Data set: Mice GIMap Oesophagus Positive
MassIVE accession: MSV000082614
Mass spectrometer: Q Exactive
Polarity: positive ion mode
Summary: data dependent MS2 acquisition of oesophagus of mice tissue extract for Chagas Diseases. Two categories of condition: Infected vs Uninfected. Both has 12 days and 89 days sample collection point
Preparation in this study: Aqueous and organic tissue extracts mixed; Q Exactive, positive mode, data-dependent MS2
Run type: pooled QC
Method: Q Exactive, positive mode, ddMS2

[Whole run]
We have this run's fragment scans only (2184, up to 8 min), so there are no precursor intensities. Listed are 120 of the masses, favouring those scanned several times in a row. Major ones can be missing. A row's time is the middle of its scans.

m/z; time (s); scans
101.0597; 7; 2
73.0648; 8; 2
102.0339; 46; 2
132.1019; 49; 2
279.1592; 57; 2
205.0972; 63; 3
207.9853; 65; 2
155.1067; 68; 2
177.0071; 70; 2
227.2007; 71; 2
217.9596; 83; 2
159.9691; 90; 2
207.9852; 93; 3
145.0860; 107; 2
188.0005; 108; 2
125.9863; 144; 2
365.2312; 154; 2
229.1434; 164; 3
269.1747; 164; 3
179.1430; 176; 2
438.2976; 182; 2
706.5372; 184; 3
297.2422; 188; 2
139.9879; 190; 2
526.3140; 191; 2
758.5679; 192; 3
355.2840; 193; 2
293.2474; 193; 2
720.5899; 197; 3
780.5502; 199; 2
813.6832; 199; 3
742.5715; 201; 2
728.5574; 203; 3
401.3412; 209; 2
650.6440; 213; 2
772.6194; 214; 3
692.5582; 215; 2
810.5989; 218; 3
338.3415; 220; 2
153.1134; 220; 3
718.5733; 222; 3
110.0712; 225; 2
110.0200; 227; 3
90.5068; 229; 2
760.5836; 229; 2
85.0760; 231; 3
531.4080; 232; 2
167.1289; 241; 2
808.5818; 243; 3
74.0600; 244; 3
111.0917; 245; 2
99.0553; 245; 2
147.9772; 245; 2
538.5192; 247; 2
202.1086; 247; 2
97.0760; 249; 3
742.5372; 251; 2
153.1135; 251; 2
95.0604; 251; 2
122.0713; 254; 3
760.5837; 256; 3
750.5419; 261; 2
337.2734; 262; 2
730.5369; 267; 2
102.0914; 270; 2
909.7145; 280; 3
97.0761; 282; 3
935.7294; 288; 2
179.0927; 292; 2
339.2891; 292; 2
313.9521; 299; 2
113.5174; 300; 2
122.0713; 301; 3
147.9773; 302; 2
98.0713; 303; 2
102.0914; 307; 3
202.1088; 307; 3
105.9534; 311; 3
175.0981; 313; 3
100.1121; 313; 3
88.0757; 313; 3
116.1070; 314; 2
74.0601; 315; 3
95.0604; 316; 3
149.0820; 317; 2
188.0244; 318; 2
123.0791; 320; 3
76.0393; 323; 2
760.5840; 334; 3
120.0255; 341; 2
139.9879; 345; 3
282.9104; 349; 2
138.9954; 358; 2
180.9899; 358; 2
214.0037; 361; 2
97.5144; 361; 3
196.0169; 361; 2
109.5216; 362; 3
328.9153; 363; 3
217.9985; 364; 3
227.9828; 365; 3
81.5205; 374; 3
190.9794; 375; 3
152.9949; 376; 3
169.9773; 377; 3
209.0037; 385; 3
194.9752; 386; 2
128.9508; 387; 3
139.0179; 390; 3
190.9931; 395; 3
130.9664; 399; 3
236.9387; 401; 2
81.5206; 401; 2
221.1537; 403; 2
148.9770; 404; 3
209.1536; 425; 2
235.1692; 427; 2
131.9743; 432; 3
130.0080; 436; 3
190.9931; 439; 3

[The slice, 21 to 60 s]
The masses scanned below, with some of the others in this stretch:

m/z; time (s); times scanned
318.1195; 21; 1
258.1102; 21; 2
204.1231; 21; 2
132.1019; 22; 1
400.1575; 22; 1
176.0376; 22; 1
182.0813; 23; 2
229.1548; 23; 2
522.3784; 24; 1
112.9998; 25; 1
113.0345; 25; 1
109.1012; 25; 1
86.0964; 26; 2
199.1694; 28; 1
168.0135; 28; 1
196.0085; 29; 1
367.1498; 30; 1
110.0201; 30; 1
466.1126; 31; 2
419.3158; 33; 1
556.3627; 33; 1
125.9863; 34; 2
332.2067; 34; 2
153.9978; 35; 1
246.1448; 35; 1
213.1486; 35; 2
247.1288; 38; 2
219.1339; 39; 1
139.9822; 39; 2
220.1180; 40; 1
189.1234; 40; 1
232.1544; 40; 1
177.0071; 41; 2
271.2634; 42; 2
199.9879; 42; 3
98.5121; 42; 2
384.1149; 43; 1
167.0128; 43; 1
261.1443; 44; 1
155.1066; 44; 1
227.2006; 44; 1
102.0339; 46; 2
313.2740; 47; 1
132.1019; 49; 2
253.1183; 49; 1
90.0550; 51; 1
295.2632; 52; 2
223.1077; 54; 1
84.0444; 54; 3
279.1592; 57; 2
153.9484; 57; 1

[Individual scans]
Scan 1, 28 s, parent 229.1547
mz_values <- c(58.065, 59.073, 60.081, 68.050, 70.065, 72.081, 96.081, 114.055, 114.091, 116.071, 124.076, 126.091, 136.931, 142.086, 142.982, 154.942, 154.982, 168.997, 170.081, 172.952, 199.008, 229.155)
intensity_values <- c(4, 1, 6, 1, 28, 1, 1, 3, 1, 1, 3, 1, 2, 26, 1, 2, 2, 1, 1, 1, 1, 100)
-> [M]+ of C11H21N2O3; best candidate, uncertain: Tmap, CC(C(=O)N1CCCC1C(=O)[O-])[N+](C)(C)C. Class: Carboxylic acids and derivatives.
Peak formulas, by exact mass:
  m/z 58.065 C3H8N+
  m/z 60.081 C3H10N+
  m/z 70.065 C4H8N+
  m/z 114.055 C5H8NO2+
  m/z 124.076 C7H10NO+
  m/z 142.086 C7H12NO2+ loss of C4H9NO
  m/z 229.155 C11H21N2O3+ precursor
Structure candidates for C11H20N2O3 [M]+, most likely first:
  69% Tmap, CC(C(=O)N1CCCC1C(=O)[O-])[N+](C)(C)C
  31% other

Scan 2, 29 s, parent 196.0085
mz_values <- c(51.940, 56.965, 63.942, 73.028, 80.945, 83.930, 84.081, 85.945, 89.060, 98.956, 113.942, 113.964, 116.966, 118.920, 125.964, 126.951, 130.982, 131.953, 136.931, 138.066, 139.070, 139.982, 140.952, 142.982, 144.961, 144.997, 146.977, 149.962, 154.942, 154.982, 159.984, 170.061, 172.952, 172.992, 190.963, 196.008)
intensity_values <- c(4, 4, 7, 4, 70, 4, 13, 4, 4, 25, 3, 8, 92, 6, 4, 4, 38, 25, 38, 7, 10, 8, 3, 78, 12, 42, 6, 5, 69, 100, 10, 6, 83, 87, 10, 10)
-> Likely inorganic or metal-containing ion.

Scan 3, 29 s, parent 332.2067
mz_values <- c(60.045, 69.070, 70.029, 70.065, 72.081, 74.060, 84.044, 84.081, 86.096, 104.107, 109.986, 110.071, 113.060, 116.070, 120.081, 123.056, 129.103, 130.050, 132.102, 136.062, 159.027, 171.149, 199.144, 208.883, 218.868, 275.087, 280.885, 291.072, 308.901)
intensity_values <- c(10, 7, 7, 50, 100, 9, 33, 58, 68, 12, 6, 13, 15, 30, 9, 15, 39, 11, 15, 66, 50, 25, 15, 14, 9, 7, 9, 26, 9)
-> Ion formula probably C16H30NO6+. This scan alone may not settle the call.
Peak formulas, by exact mass:
  m/z 60.045 C2H6NO+
  m/z 69.070 C5H9+
  m/z 70.029 C3H4NO+
  m/z 70.065 C4H8N+
  m/z 72.081 C4H10N+
  m/z 74.060 C3H8NO+
  m/z 84.044 C4H6NO+
  m/z 84.081 C5H10N+
  m/z 86.096 C5H12N+
  m/z 104.107 C5H14NO+
  m/z 113.060 C6H9O2+
  m/z 116.070 C5H10NO2+
  m/z 120.081 C8H10N+
  m/z 130.050 C5H8NO3+
  m/z 132.102 C6H14NO2+

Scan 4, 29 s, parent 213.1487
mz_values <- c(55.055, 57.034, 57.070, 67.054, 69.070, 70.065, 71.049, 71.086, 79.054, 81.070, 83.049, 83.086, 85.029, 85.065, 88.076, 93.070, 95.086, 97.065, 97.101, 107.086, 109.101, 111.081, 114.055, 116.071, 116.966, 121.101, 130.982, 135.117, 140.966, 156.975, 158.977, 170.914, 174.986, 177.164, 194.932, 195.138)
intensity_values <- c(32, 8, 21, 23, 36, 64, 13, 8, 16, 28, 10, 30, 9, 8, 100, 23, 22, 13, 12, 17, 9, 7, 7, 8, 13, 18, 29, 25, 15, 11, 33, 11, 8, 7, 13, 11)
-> Losses from the precursor: H2O to 195.138. By mass alone: 135.117 C10H15+, 121.101 C9H13+, 111.081 C7H11O+, 109.101 C8H13+, 107.086 C8H11+, 97.101 C7H13+, 97.065 C6H9O+, 95.086 C7H11+, 93.070 C7H9+, 85.065 C5H9O+, 85.029 C4H5O2+, 83.086 C6H11+, 83.049 C5H7O+, 81.070 C6H9+, 79.054 C6H7+, 71.086 C5H11+, 71.049 C4H7O+, 69.070 C5H9+, 67.054 C5H7+, 57.070 C4H9+, 57.034 C3H5O+, 55.055 C4H7+.

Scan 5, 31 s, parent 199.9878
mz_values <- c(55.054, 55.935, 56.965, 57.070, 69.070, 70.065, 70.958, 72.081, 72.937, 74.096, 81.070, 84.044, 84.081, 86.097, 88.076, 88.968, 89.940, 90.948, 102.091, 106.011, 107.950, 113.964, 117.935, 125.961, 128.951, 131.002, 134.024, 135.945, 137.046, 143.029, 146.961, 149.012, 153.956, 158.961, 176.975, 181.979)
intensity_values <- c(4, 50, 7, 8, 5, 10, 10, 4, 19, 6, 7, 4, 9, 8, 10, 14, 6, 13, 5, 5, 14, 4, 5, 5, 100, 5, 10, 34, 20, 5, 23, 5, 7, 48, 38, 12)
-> Likely inorganic or metal-containing ion.

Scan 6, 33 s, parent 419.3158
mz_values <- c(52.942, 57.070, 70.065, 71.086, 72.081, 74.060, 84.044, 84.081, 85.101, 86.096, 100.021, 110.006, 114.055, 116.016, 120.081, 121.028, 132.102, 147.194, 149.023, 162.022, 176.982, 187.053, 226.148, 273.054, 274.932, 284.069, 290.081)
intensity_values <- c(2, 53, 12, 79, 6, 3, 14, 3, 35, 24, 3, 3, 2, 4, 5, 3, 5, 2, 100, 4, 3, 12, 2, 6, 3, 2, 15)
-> By mass alone: 86.096 C5H12N+, 85.101 C6H13+, 84.044 C4H6NO+, 72.081 C4H10N+, 71.086 C5H11+, 70.065 C4H8N+, 57.070 C4H9+.

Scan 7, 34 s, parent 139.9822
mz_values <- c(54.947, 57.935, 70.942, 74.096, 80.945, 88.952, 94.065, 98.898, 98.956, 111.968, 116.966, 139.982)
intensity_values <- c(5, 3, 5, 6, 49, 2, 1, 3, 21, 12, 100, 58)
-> Likely inorganic or metal-containing ion.

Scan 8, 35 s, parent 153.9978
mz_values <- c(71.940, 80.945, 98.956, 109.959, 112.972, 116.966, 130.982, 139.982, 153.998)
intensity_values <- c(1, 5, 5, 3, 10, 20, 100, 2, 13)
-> Likely inorganic or metal-containing ion.

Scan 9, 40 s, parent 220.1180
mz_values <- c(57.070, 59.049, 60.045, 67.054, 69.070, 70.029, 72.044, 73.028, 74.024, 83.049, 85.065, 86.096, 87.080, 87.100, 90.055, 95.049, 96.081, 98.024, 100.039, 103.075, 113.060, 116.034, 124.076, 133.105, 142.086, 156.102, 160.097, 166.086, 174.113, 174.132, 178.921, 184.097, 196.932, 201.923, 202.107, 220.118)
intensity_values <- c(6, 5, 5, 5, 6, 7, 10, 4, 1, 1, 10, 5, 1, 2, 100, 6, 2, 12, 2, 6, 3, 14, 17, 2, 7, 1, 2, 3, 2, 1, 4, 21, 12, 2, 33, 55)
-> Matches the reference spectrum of pantothenic acid. Formula C9H17NO5, ion [M+H]+, structure CC(C)(CO)C(O)C(=O)NCCC(=O)O.
Peak formulas, by exact mass:
  m/z 57.070 C4H9+
  m/z 59.049 C3H7O+
  m/z 67.054 C5H7+
  m/z 69.070 C5H9+
  m/z 70.029 C3H4NO+
  m/z 72.044 C3H6NO+
  m/z 73.028 C3H5O2+
  m/z 74.024 C2H4NO2+
  m/z 83.049 C5H7O+
  m/z 85.065 C5H9O+
  m/z 86.096 C5H12N+
  m/z 87.080 C5H11O+
  m/z 90.055 C3H8NO2+
  m/z 95.049 C6H7O+
  m/z 96.081 C6H10N+
  m/z 98.024 C4H4NO2+
  m/z 100.039 C4H6NO2+
  m/z 103.075 C5H11O2+ from *C(O)C(C)(C)CO
  m/z 113.060 C6H9O2+
  m/z 116.034 C4H6NO3+ from *C(=O)NCCC(=O)O
  m/z 124.076 C7H10NO+
  m/z 142.086 C7H12NO2+ loss of C2H6O3
  m/z 156.102 C8H14NO2+ loss of CH2O2 + H2O
  m/z 160.097 C7H14NO3+ from *CNC(=O)C(O)C(C)(C)CO
  m/z 166.086 C9H12NO2+ loss of 3 H2O
  m/z 174.113 C8H16NO3+ loss of CH2O2
  m/z 184.097 C9H14NO3+ loss of 2 H2O
  m/z 202.107 C9H16NO4+ loss of H2O
  m/z 220.118 C9H18NO5+ precursor

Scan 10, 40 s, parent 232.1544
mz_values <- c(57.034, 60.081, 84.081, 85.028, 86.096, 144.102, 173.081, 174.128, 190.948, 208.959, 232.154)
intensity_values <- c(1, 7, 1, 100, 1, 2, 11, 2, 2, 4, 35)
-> Lipid: CAR 4:0 (C11H21NO4, [M+H]+).
Peak formulas, by exact mass:
  m/z 60.081 C3H10N+
  m/z 85.028 C4H5O2+
  m/z 173.081 C8H13O4+ loss of C3H9N
  m/z 232.154 C11H22NO4+ precursor

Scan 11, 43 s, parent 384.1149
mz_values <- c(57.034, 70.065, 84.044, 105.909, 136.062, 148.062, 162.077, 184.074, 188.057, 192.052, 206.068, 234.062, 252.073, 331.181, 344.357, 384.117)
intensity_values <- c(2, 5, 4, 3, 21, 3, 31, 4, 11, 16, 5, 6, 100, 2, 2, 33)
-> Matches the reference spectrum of S-N6-succinyladenosine. Formula C14H17N5O8, ion [M+H]+, structure O=C(O)CC(Nc1ncnc2c1ncn2C1OC(CO)C(O)C1O)C(=O)O.
Peak formulas, by exact mass:
  m/z 136.062 C5H6N5+ protonated adenine
  m/z 148.062 C6H6N5+
  m/z 162.077 C7H8N5+
  m/z 188.057 C8H6N5O+
  m/z 192.052 C7H6N5O2+
  m/z 206.068 C8H8N5O2+
  m/z 234.062 C9H8N5O3+
  m/z 252.073 C9H10N5O4+ from *n1cnc2c(NC(CC(=O)O)C(=O)O)ncnc21
  m/z 384.117 C14H18N5O8+ precursor

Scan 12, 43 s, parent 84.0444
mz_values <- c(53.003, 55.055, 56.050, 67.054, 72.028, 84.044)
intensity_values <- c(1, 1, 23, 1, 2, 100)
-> Ion formula C4H6NO+; adduct and structure open. Possibly formed in the source.
Peak formulas, by exact mass:
  m/z 56.050 C3H6N+ loss of CO
  m/z 84.044 C4H6NO+ precursor

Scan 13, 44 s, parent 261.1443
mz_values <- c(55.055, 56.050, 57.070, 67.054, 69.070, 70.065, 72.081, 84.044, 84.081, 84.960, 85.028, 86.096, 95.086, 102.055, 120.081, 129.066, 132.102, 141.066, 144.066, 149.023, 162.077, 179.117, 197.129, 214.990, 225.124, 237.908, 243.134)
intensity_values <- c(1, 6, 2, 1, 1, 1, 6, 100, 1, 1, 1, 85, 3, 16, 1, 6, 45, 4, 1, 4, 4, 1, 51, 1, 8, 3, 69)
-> Ion C11H21N2O5+, likely [M+H]+ of C11H20N2O5; structure open.
Peak formulas, by exact mass:
  m/z 56.050 C3H6N+
  m/z 72.081 C4H10N+
  m/z 84.044 C4H6NO+
  m/z 86.096 C5H12N+
  m/z 102.055 C4H8NO2+
  m/z 129.066 C5H9N2O2+
  m/z 132.102 C6H14NO2+
  m/z 162.077 C6H12NO4+ loss of C5H9NO
  m/z 197.129 C10H17N2O2+ loss of CH2O2 + H2O
  m/z 225.124 C11H17N2O3+ loss of 2 H2O
  m/z 243.134 C11H19N2O4+ loss of H2O
Structure candidates for C11H20N2O5 [M+H]+, most likely first:
  43% glutamylisoleucine, CCC(C)C(NC(=O)C(N)CCC(=O)O)C(=O)O
  3% Glu-Leu, CC(C)CC(NC(=O)C(N)CCC(=O)O)C(=O)O
  3% gamma-Glu-Ile, CCC(C)C(NC(=O)CCC(N)C(=O)O)C(=O)O
  51% other

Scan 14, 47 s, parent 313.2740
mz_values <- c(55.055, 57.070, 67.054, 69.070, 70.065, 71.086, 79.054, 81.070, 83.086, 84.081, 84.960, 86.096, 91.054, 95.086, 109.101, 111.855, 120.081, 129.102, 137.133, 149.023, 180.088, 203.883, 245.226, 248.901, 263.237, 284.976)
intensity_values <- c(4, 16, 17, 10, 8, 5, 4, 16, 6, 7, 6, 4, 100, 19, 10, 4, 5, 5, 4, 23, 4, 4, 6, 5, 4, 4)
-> Ion formula C19H37O3+; adduct and structure open.
Peak formulas, by exact mass:
  m/z 55.055 C4H7+
  m/z 57.070 C4H9+
  m/z 67.054 C5H7+
  m/z 69.070 C5H9+
  m/z 71.086 C5H11+
  m/z 79.054 C6H7+
  m/z 81.070 C6H9+
  m/z 83.086 C6H11+
  m/z 91.054 C7H7+
  m/z 95.086 C7H11+
  m/z 109.101 C8H13+
  m/z 137.133 C10H17+
  m/z 245.226 C18H29+

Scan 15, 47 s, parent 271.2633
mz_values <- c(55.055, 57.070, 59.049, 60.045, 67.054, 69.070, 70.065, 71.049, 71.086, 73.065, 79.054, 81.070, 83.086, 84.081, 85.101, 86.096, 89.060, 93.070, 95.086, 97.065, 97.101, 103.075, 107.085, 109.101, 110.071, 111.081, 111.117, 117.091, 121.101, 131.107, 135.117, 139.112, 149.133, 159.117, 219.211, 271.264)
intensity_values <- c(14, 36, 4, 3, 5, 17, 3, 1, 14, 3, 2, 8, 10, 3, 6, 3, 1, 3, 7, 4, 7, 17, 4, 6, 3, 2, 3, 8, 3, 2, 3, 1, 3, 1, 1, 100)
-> Ion C17H35O2+, likely [M+H]+ of C17H34O2; structure open.
Peak formulas, by exact mass:
  m/z 55.055 C4H7+
  m/z 57.070 C4H9+
  m/z 59.049 C3H7O+
  m/z 67.054 C5H7+
  m/z 69.070 C5H9+
  m/z 71.049 C4H7O+
  m/z 71.086 C5H11+
  m/z 73.065 C4H9O+
  m/z 79.054 C6H7+
  m/z 81.070 C6H9+
  m/z 83.086 C6H11+
  m/z 85.101 C6H13+
  m/z 93.070 C7H9+
  m/z 95.086 C7H11+
  m/z 97.065 C6H9O+
  m/z 97.101 C7H13+
  m/z 103.075 C5H11O2+
  m/z 107.085 C8H11+
  m/z 109.101 C8H13+
  m/z 111.081 C7H11O+
  m/z 111.117 C8H15+
  m/z 117.091 C6H13O2+
  m/z 121.101 C9H13+
  m/z 131.107 C7H15O2+
  m/z 135.117 C10H15+
  m/z 149.133 C11H17+
  m/z 271.264 C17H35O2+ precursor
Structure candidates for C17H34O2 [M+H]+, most likely first:
  19% Methyl hexadecanoate, CCCCCCCCCCCCCCCC(=O)OC
  81% other

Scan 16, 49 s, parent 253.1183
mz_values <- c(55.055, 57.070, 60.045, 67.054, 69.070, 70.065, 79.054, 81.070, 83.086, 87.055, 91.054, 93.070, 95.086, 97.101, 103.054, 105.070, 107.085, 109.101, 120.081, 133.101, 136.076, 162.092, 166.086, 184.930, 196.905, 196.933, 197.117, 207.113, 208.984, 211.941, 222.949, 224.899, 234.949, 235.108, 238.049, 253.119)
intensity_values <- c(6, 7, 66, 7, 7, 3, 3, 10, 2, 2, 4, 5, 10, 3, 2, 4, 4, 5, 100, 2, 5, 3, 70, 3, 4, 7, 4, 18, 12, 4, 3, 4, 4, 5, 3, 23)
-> Formula C12H16N2O4, ion [M+H]+. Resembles Ser-phe (c1cccc(CC(NC(=O)C(N)CO)C(=O)O)c1) but not peak for peak; possibly an isomer.
Peak formulas, by exact mass:
  m/z 57.070 C4H9+
  m/z 60.045 C2H6NO+
  m/z 69.070 C5H9+
  m/z 70.065 C4H8N+
  m/z 81.070 C6H9+
  m/z 83.086 C6H11+
  m/z 87.055 C3H7N2O+
  m/z 95.086 C7H11+
  m/z 105.070 C8H9+
  m/z 120.081 C8H10N+
  m/z 136.076 C8H10NO+
  m/z 162.092 C10H12NO+ loss of C2H5NO3
  m/z 166.086 C9H12NO2+ loss of C3H5NO2
  m/z 207.113 C11H15N2O2+ loss of CH2O2
  m/z 235.108 C12H15N2O3+ loss of H2O
  m/z 253.119 C12H17N2O4+ precursor

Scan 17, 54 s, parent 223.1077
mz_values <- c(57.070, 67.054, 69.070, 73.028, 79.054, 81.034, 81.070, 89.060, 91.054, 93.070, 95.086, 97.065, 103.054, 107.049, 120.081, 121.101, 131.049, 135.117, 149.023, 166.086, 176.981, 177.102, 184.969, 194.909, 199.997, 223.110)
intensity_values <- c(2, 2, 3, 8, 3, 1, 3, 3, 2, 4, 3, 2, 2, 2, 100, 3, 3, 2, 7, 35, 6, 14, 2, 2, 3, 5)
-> Glycyl-phenylalanine, NCC(=O)NC(Cc1ccccc1)C(=O)O or a close isomer (C11H14N2O3, [M+H]+).
Peak formulas, by exact mass:
  m/z 73.028 C3H5O2+
  m/z 120.081 C8H10N+
  m/z 149.023 C8H5O3+ loss of C3H10N2
  m/z 166.086 C9H12NO2+ loss of C2H3NO
  m/z 177.102 C10H13N2O+ loss of CH2O2
  m/z 223.110 C11H15N2O3+ precursor

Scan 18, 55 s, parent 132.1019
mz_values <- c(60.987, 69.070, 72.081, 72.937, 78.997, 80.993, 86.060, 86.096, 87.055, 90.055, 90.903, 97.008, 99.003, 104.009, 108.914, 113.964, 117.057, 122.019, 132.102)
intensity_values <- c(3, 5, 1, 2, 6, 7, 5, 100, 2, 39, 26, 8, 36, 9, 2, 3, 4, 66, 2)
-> Ion C6H14NO2+, likely [M+H]+ of C6H13NO2; structure open. Class: Carboxylic acids and derivatives.
Peak formulas, by exact mass:
  m/z 69.070 C5H9+ loss of CH5NO2
  m/z 86.060 C4H8NO+ loss of C2H6O
  m/z 86.096 C5H12N+ loss of CH2O2
  m/z 90.055 C3H8NO2+ loss of C3H6
  m/z 132.102 C6H14NO2+ precursor
Structure candidates for C6H13NO2 [M+H]+, most likely first:
  21% Leucine, CC(C)CC(N)C(=O)O
  13% Isoleucine, CCC(C)C(N)C(=O)O
  3% Norleucine, CCCCC(N)C(=O)O
  63% other

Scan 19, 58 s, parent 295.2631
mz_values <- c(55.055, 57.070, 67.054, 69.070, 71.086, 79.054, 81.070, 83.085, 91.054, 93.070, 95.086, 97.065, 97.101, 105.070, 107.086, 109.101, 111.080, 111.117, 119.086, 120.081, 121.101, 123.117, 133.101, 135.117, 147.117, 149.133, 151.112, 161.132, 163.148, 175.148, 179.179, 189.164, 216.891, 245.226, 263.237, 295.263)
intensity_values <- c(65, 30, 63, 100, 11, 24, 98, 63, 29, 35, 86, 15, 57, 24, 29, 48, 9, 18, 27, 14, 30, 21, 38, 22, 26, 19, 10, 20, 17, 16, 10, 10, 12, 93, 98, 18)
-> FA 18:1;O methyl ester, C19H36O3, [M+H-H2O]+ (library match).
Peak formulas, by exact mass:
  m/z 55.055 C4H7+
  m/z 57.070 C4H9+
  m/z 67.054 C5H7+
  m/z 69.070 C5H9+
  m/z 71.086 C5H11+
  m/z 79.054 C6H7+
  m/z 81.070 C6H9+
  m/z 83.085 C6H11+
  m/z 91.054 C7H7+
  m/z 93.070 C7H9+
  m/z 95.086 C7H11+
  m/z 97.065 C6H9O+
  m/z 97.101 C7H13+
  m/z 105.070 C8H9+
  m/z 107.086 C8H11+
  m/z 109.101 C8H13+
  m/z 111.080 C7H11O+
  m/z 111.117 C8H15+
  m/z 119.086 C9H11+
  m/z 121.101 C9H13+
  m/z 123.117 C9H15+
  m/z 133.101 C10H13+
  m/z 135.117 C10H15+
  m/z 147.117 C11H15+
  m/z 149.133 C11H17+
  m/z 151.112 C10H15O+
  m/z 161.132 C12H17+
  m/z 163.148 C12H19+
  m/z 179.179 C13H23+
  m/z 245.226 C18H29+
  m/z 263.237 C18H31O+ loss of CH4O
  m/z 295.263 C19H35O2+ precursor

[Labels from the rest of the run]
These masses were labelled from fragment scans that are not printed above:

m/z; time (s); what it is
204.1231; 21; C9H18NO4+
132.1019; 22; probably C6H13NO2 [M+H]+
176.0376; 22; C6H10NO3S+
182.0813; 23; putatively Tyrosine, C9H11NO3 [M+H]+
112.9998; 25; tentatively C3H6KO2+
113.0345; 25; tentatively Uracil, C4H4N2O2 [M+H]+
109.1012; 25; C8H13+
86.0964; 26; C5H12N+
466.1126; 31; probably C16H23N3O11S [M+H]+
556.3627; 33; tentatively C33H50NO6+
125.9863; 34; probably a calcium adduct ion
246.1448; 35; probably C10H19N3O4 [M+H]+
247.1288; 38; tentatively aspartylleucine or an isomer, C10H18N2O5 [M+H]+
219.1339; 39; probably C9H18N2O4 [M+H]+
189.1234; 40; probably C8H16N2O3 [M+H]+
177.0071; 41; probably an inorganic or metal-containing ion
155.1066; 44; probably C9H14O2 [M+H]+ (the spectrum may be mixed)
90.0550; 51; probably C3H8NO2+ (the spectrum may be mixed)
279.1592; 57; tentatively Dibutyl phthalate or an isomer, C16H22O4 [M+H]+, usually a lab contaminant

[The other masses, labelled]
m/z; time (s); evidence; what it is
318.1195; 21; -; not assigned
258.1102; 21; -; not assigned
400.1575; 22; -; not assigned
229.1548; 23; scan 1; tentatively Tmap, C11H21N2O3 [M]+
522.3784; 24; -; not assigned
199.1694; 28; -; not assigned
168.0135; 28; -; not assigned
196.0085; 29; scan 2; probably an inorganic or metal-containing ion
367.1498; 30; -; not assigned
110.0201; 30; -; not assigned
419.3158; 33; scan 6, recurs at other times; not assigned (perhaps background, or a peak's tail)
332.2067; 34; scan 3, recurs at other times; tentatively C16H30NO6+ (perhaps background, or a peak's tail)
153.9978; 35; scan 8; probably an inorganic or metal-containing ion
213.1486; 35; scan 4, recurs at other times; not assigned (perhaps background, or a peak's tail)
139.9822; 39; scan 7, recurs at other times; probably an inorganic or metal-containing ion (perhaps background, or a peak's tail)
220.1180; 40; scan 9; putatively pantothenic acid, C9H17NO5 [M+H]+
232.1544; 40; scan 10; CAR 4:0, C11H21NO4 [M+H]+
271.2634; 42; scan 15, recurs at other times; probably C17H34O2 [M+H]+ (perhaps background, or a peak's tail)
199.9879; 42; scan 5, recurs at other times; probably an inorganic or metal-containing ion (perhaps background, or a peak's tail)
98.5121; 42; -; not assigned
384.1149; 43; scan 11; putatively S-N6-succinyladenosine, C14H17N5O8 [M+H]+
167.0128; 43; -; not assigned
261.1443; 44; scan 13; probably C11H20N2O5 [M+H]+
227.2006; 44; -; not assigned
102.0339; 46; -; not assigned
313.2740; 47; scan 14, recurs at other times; C19H37O3+ (perhaps background, or a peak's tail)
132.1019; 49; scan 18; probably C6H13NO2 [M+H]+
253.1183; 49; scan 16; tentatively Ser-phe or an isomer, C12H16N2O4 [M+H]+
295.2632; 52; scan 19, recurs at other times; putatively FA 18:1;O methyl ester, C19H36O3 [M+H-H2O]+ (perhaps background, or a peak's tail)
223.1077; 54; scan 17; Glycyl-phenylalanine or an isomer, C11H14N2O3 [M+H]+
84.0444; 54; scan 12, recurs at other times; C4H6NO+ (perhaps background, or a peak's tail)
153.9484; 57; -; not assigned